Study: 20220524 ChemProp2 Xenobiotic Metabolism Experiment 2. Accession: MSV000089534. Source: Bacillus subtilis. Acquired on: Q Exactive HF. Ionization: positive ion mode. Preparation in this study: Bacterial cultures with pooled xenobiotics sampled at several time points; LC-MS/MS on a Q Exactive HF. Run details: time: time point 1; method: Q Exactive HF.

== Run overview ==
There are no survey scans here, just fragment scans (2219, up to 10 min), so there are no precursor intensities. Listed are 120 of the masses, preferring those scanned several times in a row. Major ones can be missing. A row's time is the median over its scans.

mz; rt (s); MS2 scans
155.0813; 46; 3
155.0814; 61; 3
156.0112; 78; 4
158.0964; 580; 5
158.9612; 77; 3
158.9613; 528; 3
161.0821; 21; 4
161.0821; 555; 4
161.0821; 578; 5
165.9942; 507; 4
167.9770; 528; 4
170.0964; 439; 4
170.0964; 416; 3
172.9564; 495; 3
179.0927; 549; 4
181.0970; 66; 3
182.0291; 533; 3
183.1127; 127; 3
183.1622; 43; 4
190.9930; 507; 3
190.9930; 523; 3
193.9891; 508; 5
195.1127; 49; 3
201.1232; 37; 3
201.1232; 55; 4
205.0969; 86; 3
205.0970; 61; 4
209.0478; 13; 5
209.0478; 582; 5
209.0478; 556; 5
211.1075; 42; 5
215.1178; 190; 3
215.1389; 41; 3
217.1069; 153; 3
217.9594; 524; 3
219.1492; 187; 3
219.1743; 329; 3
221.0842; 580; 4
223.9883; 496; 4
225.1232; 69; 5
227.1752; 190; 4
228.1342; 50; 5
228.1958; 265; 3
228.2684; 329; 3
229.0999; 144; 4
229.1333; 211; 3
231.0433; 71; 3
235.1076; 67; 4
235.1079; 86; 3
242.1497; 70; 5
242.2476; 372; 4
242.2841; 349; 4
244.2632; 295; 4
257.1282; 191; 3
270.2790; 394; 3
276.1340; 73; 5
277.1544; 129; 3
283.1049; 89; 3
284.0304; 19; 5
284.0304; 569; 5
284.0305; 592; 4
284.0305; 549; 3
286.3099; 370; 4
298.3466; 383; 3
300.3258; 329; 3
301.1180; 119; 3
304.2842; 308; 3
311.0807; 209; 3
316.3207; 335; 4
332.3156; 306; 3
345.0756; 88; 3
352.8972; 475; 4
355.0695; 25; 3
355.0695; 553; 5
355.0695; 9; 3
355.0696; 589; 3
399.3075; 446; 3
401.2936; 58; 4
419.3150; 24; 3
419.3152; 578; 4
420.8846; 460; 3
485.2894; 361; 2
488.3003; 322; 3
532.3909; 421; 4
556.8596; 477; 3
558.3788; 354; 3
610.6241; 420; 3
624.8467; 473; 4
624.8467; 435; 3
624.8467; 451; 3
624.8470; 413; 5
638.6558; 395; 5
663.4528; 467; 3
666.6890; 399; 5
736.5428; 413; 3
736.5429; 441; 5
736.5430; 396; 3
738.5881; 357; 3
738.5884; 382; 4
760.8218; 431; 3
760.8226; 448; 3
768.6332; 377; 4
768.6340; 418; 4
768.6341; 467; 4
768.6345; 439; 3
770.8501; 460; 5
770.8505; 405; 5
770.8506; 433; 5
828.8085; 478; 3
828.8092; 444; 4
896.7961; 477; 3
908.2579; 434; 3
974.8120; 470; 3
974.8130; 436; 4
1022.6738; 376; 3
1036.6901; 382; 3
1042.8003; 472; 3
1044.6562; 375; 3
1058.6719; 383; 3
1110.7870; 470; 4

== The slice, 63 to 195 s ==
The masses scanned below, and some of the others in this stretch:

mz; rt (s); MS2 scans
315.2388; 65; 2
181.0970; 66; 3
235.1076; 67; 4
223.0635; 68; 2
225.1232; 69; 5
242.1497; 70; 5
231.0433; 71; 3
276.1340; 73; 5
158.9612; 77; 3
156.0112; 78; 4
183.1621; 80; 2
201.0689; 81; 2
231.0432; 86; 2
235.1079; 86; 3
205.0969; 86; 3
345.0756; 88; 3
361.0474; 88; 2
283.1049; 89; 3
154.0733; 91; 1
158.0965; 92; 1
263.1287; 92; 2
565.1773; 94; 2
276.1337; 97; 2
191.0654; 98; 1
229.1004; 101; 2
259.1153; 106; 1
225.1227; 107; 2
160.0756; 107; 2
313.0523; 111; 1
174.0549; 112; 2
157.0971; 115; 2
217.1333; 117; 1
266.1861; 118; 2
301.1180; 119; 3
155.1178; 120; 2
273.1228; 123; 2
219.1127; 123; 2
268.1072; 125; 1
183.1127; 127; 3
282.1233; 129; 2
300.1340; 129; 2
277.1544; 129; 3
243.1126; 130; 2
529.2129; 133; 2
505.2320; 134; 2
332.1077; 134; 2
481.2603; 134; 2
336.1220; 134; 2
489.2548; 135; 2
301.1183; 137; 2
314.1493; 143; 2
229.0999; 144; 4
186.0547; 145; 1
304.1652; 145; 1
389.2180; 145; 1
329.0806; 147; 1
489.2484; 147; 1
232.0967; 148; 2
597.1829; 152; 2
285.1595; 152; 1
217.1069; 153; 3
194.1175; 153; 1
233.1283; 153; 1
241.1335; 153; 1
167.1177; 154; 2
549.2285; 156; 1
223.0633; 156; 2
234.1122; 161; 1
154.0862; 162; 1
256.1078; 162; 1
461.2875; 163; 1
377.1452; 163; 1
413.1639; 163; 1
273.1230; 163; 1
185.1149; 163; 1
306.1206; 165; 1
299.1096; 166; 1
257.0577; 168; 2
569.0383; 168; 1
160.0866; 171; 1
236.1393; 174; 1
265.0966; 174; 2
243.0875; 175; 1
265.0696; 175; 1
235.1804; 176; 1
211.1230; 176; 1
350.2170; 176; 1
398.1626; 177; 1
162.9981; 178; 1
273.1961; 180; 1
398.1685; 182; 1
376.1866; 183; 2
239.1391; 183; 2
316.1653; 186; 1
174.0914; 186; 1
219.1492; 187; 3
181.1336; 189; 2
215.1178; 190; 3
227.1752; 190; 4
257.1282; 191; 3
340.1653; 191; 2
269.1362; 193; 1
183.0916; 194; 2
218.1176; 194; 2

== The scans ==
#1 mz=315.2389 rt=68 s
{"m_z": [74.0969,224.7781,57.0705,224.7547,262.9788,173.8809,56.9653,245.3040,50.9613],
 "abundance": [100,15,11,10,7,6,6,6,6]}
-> Fragments with one fitting formula: 74.0969 C4H12N+. Tentative formulas, best first: C15H31N4O3+, score 0.10. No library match.

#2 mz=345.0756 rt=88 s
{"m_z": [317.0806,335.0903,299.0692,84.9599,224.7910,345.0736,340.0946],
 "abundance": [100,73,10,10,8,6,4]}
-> Tentative composition C21H13O5+. Confidence 0.72.
Peak formulas, by exact mass: 317.0806 C20H13O4+ (CO lost); 345.0736 C21H13O5+ (precursor)

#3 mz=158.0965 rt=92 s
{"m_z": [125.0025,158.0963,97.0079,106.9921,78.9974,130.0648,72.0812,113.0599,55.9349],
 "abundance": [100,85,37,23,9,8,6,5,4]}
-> Fragments with one fitting formula: 130.0648 C9H8N+. No confident formula. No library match.

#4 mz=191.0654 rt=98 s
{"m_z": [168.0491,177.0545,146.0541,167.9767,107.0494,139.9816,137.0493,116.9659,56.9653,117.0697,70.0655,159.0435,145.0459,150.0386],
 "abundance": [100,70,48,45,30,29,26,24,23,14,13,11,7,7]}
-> Fragments with one fitting formula: 117.0697 C9H9+. No confident formula. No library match.

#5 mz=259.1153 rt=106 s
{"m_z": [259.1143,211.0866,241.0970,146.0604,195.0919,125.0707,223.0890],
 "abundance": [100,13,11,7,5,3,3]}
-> The ion is C10H20NaO6+. Another ion of the same compound would help confirm this.

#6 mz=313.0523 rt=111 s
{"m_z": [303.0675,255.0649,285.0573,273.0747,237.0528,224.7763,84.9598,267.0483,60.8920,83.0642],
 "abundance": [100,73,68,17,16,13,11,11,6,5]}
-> Neutral losses: CO to 285.0573, CH2O2 to 267.0483. No confident formula. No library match.

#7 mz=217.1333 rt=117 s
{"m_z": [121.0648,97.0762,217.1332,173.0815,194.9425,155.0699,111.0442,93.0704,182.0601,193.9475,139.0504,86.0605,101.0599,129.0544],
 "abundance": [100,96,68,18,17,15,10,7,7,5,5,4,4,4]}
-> The ion is C13H17N2O+. A better scan would help confirm this. Confidence 0.97.
Peak formulas, by exact mass: 86.0605 C4H8NO+ (C9H9N lost); 93.0704 C7H9+ (C6H8N2O lost); 97.0762 C5H9N2+ (C8H8O lost); 121.0648 C8H9O+ (C5H8N2 lost); 217.1332 C13H17N2O+ (precursor)

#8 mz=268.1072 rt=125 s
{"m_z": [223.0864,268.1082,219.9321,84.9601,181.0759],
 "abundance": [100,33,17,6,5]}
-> Neutral losses: CH3NO to 223.0864. Tentative formulas, best first: C15H14N3O2+, score 0.16. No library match.

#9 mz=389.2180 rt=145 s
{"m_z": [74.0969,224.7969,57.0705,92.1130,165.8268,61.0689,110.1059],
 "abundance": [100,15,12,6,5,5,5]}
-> Likely formula C20H28N4O4 ([M+H]+, ion C20H29N4O4+). Confidence 0.83. Class: Benzene and substituted derivatives.
Peak formulas, by exact mass: 57.0705 C4H9+; 74.0969 C4H12N+

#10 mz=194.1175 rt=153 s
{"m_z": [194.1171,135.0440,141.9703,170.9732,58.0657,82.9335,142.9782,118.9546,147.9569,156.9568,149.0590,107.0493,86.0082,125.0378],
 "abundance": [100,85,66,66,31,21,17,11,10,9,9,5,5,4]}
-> The ion is C11H16NO2+. A better scan would help confirm this.

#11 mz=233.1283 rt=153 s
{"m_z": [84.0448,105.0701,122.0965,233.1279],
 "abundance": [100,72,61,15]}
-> Likely 5-oxo-N-(2-phenylethyl)pyrrolidine-2-carboxamide, O=C1CCC(C(=O)NCCc2ccccc2)N1 (C13H16N2O2, [M+H]+). Confidence 0.75. Class: Carboxylic acids and derivatives.
Peak formulas, by exact mass: 84.0448 C4H6NO+ from *C1CCC(=O)N1; 105.0701 C8H9+ from *CCc1ccccc1; 122.0965 C8H12N+ from *NCCc1ccccc1; 233.1279 C13H17N2O2+ (precursor)
Candidates for C13H16N2O2 [M+H]+, with the chance of each: 5-oxo-N-(2-phenylethyl)pyrrolidine-2-carboxamide, O=C1CCC(C(=O)NCCc2ccccc2)N1: 75%; not listed: 25%

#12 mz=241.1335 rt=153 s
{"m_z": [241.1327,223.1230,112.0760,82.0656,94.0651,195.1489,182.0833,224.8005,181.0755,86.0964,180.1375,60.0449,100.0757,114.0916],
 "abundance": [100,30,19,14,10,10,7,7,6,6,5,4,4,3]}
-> Likely formula C15H16N2O ([M+H]+, ion C15H17N2O+). Confidence 0.85.
Peak formulas, by exact mass: 60.0449 C2H6NO+ (C13H11N lost); 82.0656 C5H8N+ (C10H9NO lost); 86.0964 C5H12N+ (C10H5NO lost); 94.0651 C6H8N+ (C9H9NO lost); 100.0757 C5H10NO+ (C10H7N lost); 112.0760 C6H10NO+ (C9H7N lost); 114.0916 C6H12NO+ (C9H5N lost); 181.0755 C12H9N2+ (C3H8O lost); 182.0833 C12H10N2+•; 223.1230 C15H15N2+ (H2O lost); 241.1327 C15H17N2O+ (precursor)
Candidates for C15H16N2O [M+H]+, with the chance of each: 4-(9H-pyrido[3,4-b]indol-1-yl)butan-1-ol, OCCCCc1nccc2c1[nH]c1ccccc12: 22%; CC(O)CCc1nccc2c1[nH]c1ccccc12 (in silico): 3%; 2-methyl-3-(9H-pyrido[3,4-b]indol-1-yl)propan-1-ol, CC(CO)Cc1nccc2c1[nH]c1ccccc12: 3%; not listed: 72%

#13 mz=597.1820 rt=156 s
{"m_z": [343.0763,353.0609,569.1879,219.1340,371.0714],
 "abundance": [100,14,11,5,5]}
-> Neutral losses: CO to 569.1879. Tentative formulas, best first: C28H29N4O11+, score 0.12. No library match.

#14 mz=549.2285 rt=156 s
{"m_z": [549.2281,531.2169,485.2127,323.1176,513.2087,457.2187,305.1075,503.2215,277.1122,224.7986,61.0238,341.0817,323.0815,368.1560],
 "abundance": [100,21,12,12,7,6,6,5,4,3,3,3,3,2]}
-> Neutral losses: 2 H2O to 513.2087, CH2O2 + H2O to 485.2127. No confident formula. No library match.

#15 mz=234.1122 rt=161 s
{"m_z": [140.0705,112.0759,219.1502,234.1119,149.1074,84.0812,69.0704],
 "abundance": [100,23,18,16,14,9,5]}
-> Likely formula C13H15NO3 ([M+H]+, ion C13H16NO3+). Confidence 0.71.
Peak formulas, by exact mass: 69.0704 C5H9+ (C8H7NO3 lost); 84.0812 C5H10N+ (C8H6O3 lost); 112.0759 C6H10NO+ (C7H6O2 lost); 140.0705 C7H10NO2+ (C6H6O lost); 234.1119 C13H16NO3+ (precursor)
Candidates for C13H15NO3 [M+H]+, with the chance of each: 1-(2-phenoxyethyl)piperidine-2,6-dione, O=C1CCCC(=O)N1CCOc1ccccc1: 17%; not listed: 83%

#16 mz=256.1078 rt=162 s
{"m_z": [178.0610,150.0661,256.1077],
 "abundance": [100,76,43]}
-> Likely formula C14H13N3O2 ([M+H]+, ion C14H14N3O2+). Confidence 0.88.
Peak formulas, by exact mass: 150.0661 C7H8N3O+ (C7H6O lost); 178.0610 C8H8N3O2+ (C6H6 lost); 256.1077 C14H14N3O2+ (precursor)
Candidates for C14H13N3O2 [M+H]+, with the chance of each: Cc1c(O)n2ncc(Cc3ccccc3)c2[nH]c1=O: 24%; not listed: 76%

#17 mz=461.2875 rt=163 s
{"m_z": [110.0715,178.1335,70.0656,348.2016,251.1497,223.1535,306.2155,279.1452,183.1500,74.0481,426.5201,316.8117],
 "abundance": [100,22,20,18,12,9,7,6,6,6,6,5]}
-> Tentative composition C23H37N6O4+. A better scan would help confirm this. Confidence 0.72.
Peak formulas, by exact mass: 70.0656 C4H8N+; 110.0715 C5H8N3+; 178.1335 C10H16N3+; 183.1500 C10H19N2O+; 251.1497 C12H19N4O2+; 279.1452 C13H19N4O3+ (C10H18N2O lost)

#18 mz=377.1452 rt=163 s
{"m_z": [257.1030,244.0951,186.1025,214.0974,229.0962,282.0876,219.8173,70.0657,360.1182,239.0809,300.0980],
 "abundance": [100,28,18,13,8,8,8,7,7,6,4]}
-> Likely Riboflavin, Cc1cc2nc3c(=O)[nH]c(=O)nc-3n(CC(O)C(O)C(O)CO)c2cc1C (C17H20N4O6, [M+H]+). Confidence 0.80.
Peak formulas, by exact mass: 70.0657 C4H8N+; 186.1025 C11H12N3+ (C6H9NO6 lost); 214.0974 C12H12N3O+ (C5H9NO5 lost); 239.0809 C14H11N2O2+ (C3H10N2O4 lost); 282.0876 C15H12N3O3+; 300.0980 C15H14N3O4+ (C2H7NO2 lost); 360.1182 C17H18N3O6+ (NH3 lost)
Candidates for C17H20N4O6 [M+H]+, with the chance of each: Riboflavin, Cc1cc2nc3c(=O)[nH]c(=O)nc-3n(CC(O)C(O)C(O)CO)c2cc1C: 80%; not listed: 20%

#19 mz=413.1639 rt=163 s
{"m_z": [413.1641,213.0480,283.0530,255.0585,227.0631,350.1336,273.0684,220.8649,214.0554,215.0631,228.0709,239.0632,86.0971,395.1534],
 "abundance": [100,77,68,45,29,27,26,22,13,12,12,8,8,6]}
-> Tentative formulas, best first: C21H27FKN2O3+, score 0.35. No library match.

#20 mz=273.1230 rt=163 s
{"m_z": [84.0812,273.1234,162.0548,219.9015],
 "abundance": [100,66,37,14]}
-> Likely formula C15H16N2O3 ([M+H]+, ion C15H17N2O3+). Confidence 0.82.
Peak formulas, by exact mass: 84.0812 C5H10N+ (C10H7NO3 lost); 162.0548 C9H8NO2+ (C6H9NO lost); 273.1234 C15H17N2O3+ (precursor)
Candidates for C15H16N2O3 [M+H]+, with the chance of each: 1-amino-N-(2-oxochromen-6-yl)cyclopentane-1-carboxamide, NC1(C(=O)Nc2ccc3oc(=O)ccc3c2)CCCC1: 11%; not listed: 89%

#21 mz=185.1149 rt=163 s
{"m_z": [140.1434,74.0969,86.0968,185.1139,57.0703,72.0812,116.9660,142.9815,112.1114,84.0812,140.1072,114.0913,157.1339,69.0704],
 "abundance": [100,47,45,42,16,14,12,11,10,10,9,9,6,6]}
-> Fragments with one fitting formula: 140.1072 C8H14NO+, 114.0913 C6H12NO+, 74.0969 C4H12N+, 57.0703 C4H9+. No confident formula. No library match.

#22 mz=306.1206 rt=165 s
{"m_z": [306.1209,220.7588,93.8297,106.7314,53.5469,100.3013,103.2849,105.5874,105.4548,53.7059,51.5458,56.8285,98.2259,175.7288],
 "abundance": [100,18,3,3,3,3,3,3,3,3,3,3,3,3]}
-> Tentative composition C16H17N3NaO2+. Another ion of the same compound would help confirm this.

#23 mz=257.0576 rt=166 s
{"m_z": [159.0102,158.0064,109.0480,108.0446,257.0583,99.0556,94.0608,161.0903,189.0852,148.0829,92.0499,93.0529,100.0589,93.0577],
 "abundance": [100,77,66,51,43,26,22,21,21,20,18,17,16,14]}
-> Fragments with one fitting formula: 108.0446 C6H6NO+, 99.0556 C4H7N2O+, 92.0499 C6H6N+. No confident formula. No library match.

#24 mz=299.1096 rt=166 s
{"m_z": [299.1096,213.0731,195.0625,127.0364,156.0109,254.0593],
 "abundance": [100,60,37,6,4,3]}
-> Likely 3R-[3R-(3R-Hydroxybutyryloxy)-butyryloxy)buteric acid, CC(O)CC(=O)OC(C)CC(=O)OC(C)CC(=O)O (C12H20O7, [M+Na]+). Confidence 0.70.
Peak formulas, by exact mass: 127.0364 C4H8NaO3+ (C8H12O4 lost); 195.0625 C8H12NaO4+ (C4H8O3 lost); 213.0731 C8H14NaO5+ (C4H6O2 lost); 299.1096 C12H20NaO7+ (precursor)
Candidates for C12H20O7 [M+Na]+, with the chance of each: 3R-[3R-(3R-Hydroxybutyryloxy)-butyryloxy)buteric acid, CC(O)CC(=O)OC(C)CC(=O)OC(C)CC(=O)O: 70%; not listed: 30%

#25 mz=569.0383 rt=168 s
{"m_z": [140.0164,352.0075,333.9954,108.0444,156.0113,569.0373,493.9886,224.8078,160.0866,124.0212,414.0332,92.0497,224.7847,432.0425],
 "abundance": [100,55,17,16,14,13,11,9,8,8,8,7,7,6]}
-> Fragments with one fitting formula: 160.0866 C9H10N3+, 108.0444 C6H6NO+, 92.0497 C6H6N+. No confident formula. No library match.

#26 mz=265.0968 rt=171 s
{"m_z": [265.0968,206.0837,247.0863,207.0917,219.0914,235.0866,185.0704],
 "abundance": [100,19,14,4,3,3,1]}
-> Likely Perlolyrine, OCc1ccc(-c2nccc3c2[nH]c2ccccc23)o1 (C16H12N2O2, [M+H]+). Confidence 0.73.
Peak formulas, by exact mass: 185.0704 C11H9N2O+ (C5H4O lost); 206.0837 C14H10N2+•; 207.0917 C14H11N2+ (C2H2O2 lost); 219.0914 C15H11N2+ (CH2O2 lost); 235.0866 C15H11N2O+ (CH2O lost); 247.0863 C16H11N2O+ (H2O lost); 265.0968 C16H13N2O2+ (precursor)
Candidates for C16H12N2O2 [M+H]+, with the chance of each: Perlolyrine, OCc1ccc(-c2nccc3c2[nH]c2ccccc23)o1: 73%; not listed: 27%

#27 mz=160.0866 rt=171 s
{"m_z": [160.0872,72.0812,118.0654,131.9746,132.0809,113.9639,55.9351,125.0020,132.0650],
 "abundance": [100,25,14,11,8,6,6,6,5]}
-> Tentative composition C9H10N3+.

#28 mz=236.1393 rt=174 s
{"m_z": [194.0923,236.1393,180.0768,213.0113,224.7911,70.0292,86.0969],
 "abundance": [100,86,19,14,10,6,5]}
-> Tentative composition C12H18N3O2+. Confidence 0.59.
Peak formulas, by exact mass: 70.0292 C3H4NO+ (C9H14N2O lost); 86.0969 C5H12N+ (C7H6N2O2 lost); 180.0768 C8H10N3O2+ (C4H8 lost); 194.0923 C9H12N3O2+ (C3H6 lost); 236.1393 C12H18N3O2+ (precursor)

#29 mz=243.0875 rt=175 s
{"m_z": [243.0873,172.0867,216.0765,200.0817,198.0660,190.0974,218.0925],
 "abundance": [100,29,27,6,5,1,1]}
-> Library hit: lumichrome; C12H10N4O2; [M+H]+; Cc1cc2nc3[nH]c(=O)[nH]c(=O)c3nc2cc1C. A positional isomer or stereoisomer could give the same spectrum.
Peak formulas, by exact mass: 172.0867 C10H10N3+ (C2HNO2 lost); 198.0660 C11H8N3O+ (CH3NO lost); 200.0817 C11H10N3O+ (HNCO lost); 216.0765 C11H10N3O2+ (HCN lost); 243.0873 C12H11N4O2+ (precursor)

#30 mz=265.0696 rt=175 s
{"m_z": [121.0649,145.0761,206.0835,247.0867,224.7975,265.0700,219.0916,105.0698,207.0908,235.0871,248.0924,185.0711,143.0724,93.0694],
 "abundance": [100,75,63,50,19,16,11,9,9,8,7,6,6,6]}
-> Elutes with scan 29, and the two masses fit one molecule, C12H10N4O2, as [M+H]+ there and [M+Na]+ here. Likely lumichrome, Cc1cc2nc3[nH]c(=O)[nH]c(=O)c3nc2cc1C (C12H10N4O2, [M+Na]+). Confidence 0.88. Class: Pteridines and derivatives. Another ion of the same compound would help confirm this.
Peak formulas, by exact mass: 105.0698 C8H9+ (C4HN4NaO2 lost); 121.0649 C8H9O+ (C4HN4NaO lost); 145.0761 C9H9N2+ (C3HN2NaO2 lost); 185.0711 C11H9N2O+ (CHN2NaO lost); 265.0700 C12H10N4NaO2+ (precursor)

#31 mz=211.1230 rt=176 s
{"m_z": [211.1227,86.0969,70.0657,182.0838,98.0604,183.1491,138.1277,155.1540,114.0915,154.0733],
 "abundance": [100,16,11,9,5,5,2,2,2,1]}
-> Likely formula C14H14N2 ([M+H]+, ion C14H15N2+).

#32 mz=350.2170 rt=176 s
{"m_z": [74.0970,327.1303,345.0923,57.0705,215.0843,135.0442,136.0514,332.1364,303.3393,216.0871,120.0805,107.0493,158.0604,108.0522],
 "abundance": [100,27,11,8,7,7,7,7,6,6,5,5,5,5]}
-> Fragments with one fitting formula: 120.0805 C8H10N+, 107.0493 C7H7O+. No confident formula. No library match.

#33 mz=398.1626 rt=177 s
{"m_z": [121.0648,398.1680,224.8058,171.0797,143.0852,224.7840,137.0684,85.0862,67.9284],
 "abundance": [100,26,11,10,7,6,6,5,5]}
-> Fragments with one fitting formula: 143.0852 C11H11+, 121.0648 C8H9O+. No confident formula. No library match.

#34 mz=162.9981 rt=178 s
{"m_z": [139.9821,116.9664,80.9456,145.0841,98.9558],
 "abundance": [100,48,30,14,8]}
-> Likely inorganic or metal-containing ion. Confidence 0.80.

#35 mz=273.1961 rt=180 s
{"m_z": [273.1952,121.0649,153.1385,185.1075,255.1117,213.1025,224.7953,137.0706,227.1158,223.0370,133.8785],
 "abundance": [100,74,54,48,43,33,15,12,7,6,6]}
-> Tentative composition C17H25N2O+. Confidence 0.50.
Peak formulas, by exact mass: 121.0649 C8H9O+ (C9H16N2 lost); 137.0706 C7H9N2O+ (C10H16 lost); 153.1385 C9H17N2+ (C8H8O lost); 185.1075 C12H13N2+ (C5H12O lost); 273.1952 C17H25N2O+ (precursor)

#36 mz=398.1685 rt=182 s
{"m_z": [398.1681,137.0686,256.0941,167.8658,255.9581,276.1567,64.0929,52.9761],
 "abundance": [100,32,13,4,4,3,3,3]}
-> Tentative composition C19H25N3NaO5+. Confidence 0.75.
Peak formulas, by exact mass: 137.0686 C5H10N2NaO+; 256.0941 C13H15NNaO3+ (C6H10N2O2 lost); 398.1681 C19H25N3NaO5+ (precursor)

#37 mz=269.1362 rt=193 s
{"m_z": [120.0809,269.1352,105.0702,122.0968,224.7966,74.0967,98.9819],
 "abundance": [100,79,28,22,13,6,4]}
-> Fragments with one fitting formula: 122.0968 C8H12N+, 120.0809 C8H10N+, 105.0702 C8H9+, 74.0967 C4H12N+. No confident formula. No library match.

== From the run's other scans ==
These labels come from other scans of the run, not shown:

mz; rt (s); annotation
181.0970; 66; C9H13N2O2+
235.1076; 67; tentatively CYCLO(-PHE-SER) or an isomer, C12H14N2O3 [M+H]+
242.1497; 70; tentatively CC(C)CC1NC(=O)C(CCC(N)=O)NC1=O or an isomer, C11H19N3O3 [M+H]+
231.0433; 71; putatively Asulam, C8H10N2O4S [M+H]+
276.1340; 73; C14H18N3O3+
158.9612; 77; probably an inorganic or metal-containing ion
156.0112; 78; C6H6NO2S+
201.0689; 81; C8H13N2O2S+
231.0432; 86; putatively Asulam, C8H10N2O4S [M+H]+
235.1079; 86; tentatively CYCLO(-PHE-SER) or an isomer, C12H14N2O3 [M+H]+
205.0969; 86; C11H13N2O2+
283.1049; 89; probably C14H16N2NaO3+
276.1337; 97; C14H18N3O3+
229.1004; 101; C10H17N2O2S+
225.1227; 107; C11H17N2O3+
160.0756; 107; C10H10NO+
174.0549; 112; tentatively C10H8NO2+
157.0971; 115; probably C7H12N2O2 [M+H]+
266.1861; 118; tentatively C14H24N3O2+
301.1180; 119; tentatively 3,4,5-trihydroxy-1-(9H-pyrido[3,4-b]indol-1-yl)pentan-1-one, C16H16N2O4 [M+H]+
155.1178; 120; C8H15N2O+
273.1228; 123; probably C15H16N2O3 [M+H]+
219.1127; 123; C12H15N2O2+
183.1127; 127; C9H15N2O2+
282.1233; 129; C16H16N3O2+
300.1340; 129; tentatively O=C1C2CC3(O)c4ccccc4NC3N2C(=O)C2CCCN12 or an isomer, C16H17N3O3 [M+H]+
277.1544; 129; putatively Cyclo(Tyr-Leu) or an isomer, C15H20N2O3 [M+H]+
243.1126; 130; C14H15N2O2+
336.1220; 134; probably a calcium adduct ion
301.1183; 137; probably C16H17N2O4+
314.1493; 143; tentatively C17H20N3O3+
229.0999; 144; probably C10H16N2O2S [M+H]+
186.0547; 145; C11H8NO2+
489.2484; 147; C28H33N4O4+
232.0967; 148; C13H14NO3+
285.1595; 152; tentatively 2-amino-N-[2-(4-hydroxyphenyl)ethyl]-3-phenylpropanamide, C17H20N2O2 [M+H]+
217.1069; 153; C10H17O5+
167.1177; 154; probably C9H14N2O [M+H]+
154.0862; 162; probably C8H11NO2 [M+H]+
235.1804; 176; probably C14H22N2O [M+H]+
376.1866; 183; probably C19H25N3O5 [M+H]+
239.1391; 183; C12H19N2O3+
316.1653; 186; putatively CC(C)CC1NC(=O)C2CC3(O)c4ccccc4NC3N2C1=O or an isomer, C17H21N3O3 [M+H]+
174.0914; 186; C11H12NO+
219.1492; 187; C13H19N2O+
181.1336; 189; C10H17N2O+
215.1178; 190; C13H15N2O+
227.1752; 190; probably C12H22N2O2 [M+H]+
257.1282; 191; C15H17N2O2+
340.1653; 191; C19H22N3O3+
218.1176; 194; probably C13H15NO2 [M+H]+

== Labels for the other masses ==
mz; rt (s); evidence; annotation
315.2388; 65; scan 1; unassigned
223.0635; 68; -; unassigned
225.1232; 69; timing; probably [M+H-NH3]+ of the molecule that gives 242.1497 (tentatively CC(C)CC1NC(=O)C(CCC(N)=O)NC1=O or an isomer)
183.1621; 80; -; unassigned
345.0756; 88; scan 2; tentatively C21H13O5+
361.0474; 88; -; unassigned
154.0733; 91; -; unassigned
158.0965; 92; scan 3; unassigned
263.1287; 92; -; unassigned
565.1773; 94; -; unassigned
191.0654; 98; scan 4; unassigned
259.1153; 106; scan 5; probably C10H20NaO6+
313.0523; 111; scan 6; unassigned
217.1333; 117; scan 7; probably C13H17N2O+
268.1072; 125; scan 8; unassigned
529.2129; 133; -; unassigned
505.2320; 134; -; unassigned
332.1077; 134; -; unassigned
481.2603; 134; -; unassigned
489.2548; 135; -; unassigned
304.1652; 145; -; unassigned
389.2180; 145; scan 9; probably C20H28N4O4 [M+H]+
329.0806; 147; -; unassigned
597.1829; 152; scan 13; unassigned
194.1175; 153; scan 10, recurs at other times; probably C11H16NO2+ (perhaps background, or a peak's tail)
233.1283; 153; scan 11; likely 5-oxo-N-(2-phenylethyl)pyrrolidine-2-carboxamide, C13H16N2O2 [M+H]+
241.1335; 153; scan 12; probably C15H16N2O [M+H]+
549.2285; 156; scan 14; unassigned
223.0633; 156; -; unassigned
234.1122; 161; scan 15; probably C13H15NO3 [M+H]+
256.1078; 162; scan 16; probably C14H13N3O2 [M+H]+
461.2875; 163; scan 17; tentatively C23H37N6O4+
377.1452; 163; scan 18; likely Riboflavin, C17H20N4O6 [M+H]+
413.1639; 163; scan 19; unassigned
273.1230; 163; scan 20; probably C15H16N2O3 [M+H]+
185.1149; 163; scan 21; unassigned
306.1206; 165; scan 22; tentatively C16H17N3NaO2+
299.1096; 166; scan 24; likely 3R-[3R-(3R-Hydroxybutyryloxy)-butyryloxy)buteric acid, C12H20O7 [M+Na]+
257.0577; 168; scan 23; unassigned
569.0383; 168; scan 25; unassigned
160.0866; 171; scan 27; tentatively C9H10N3+
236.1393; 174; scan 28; tentatively C12H18N3O2+
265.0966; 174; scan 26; likely Perlolyrine, C16H12N2O2 [M+H]+
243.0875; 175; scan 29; putatively lumichrome, C12H10N4O2 [M+H]+
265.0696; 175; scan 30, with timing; probably [M+Na]+ of the molecule that gives 243.0875 (putatively lumichrome)
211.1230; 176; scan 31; probably C14H14N2 [M+H]+
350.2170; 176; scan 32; unassigned
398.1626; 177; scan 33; unassigned
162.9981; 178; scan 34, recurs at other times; probably an inorganic or metal-containing ion (perhaps background, or a peak's tail)
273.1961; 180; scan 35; tentatively C17H25N2O+
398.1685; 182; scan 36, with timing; probably [M+Na]+ of the molecule that gives 376.1866 (C19H25N3O5)
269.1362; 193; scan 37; unassigned
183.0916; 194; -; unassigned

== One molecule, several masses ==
- At 70 s, 2 masses probably come from one molecule, tentatively CC(C)CC1NC(=O)C(CCC(N)=O)NC1=O or an isomer (C11H19N3O3): 242.1497 [M+H]+ and 225.1232 [M+H-NH3]+.
- At 175 s, 2 masses probably come from one molecule, putatively lumichrome (C12H10N4O2): 243.0875 [M+H]+ and 265.0696 [M+Na]+.
- At 183 s, 2 masses probably come from one molecule, C19H25N3O5: 376.1866 [M+H]+ and 398.1685 [M+Na]+.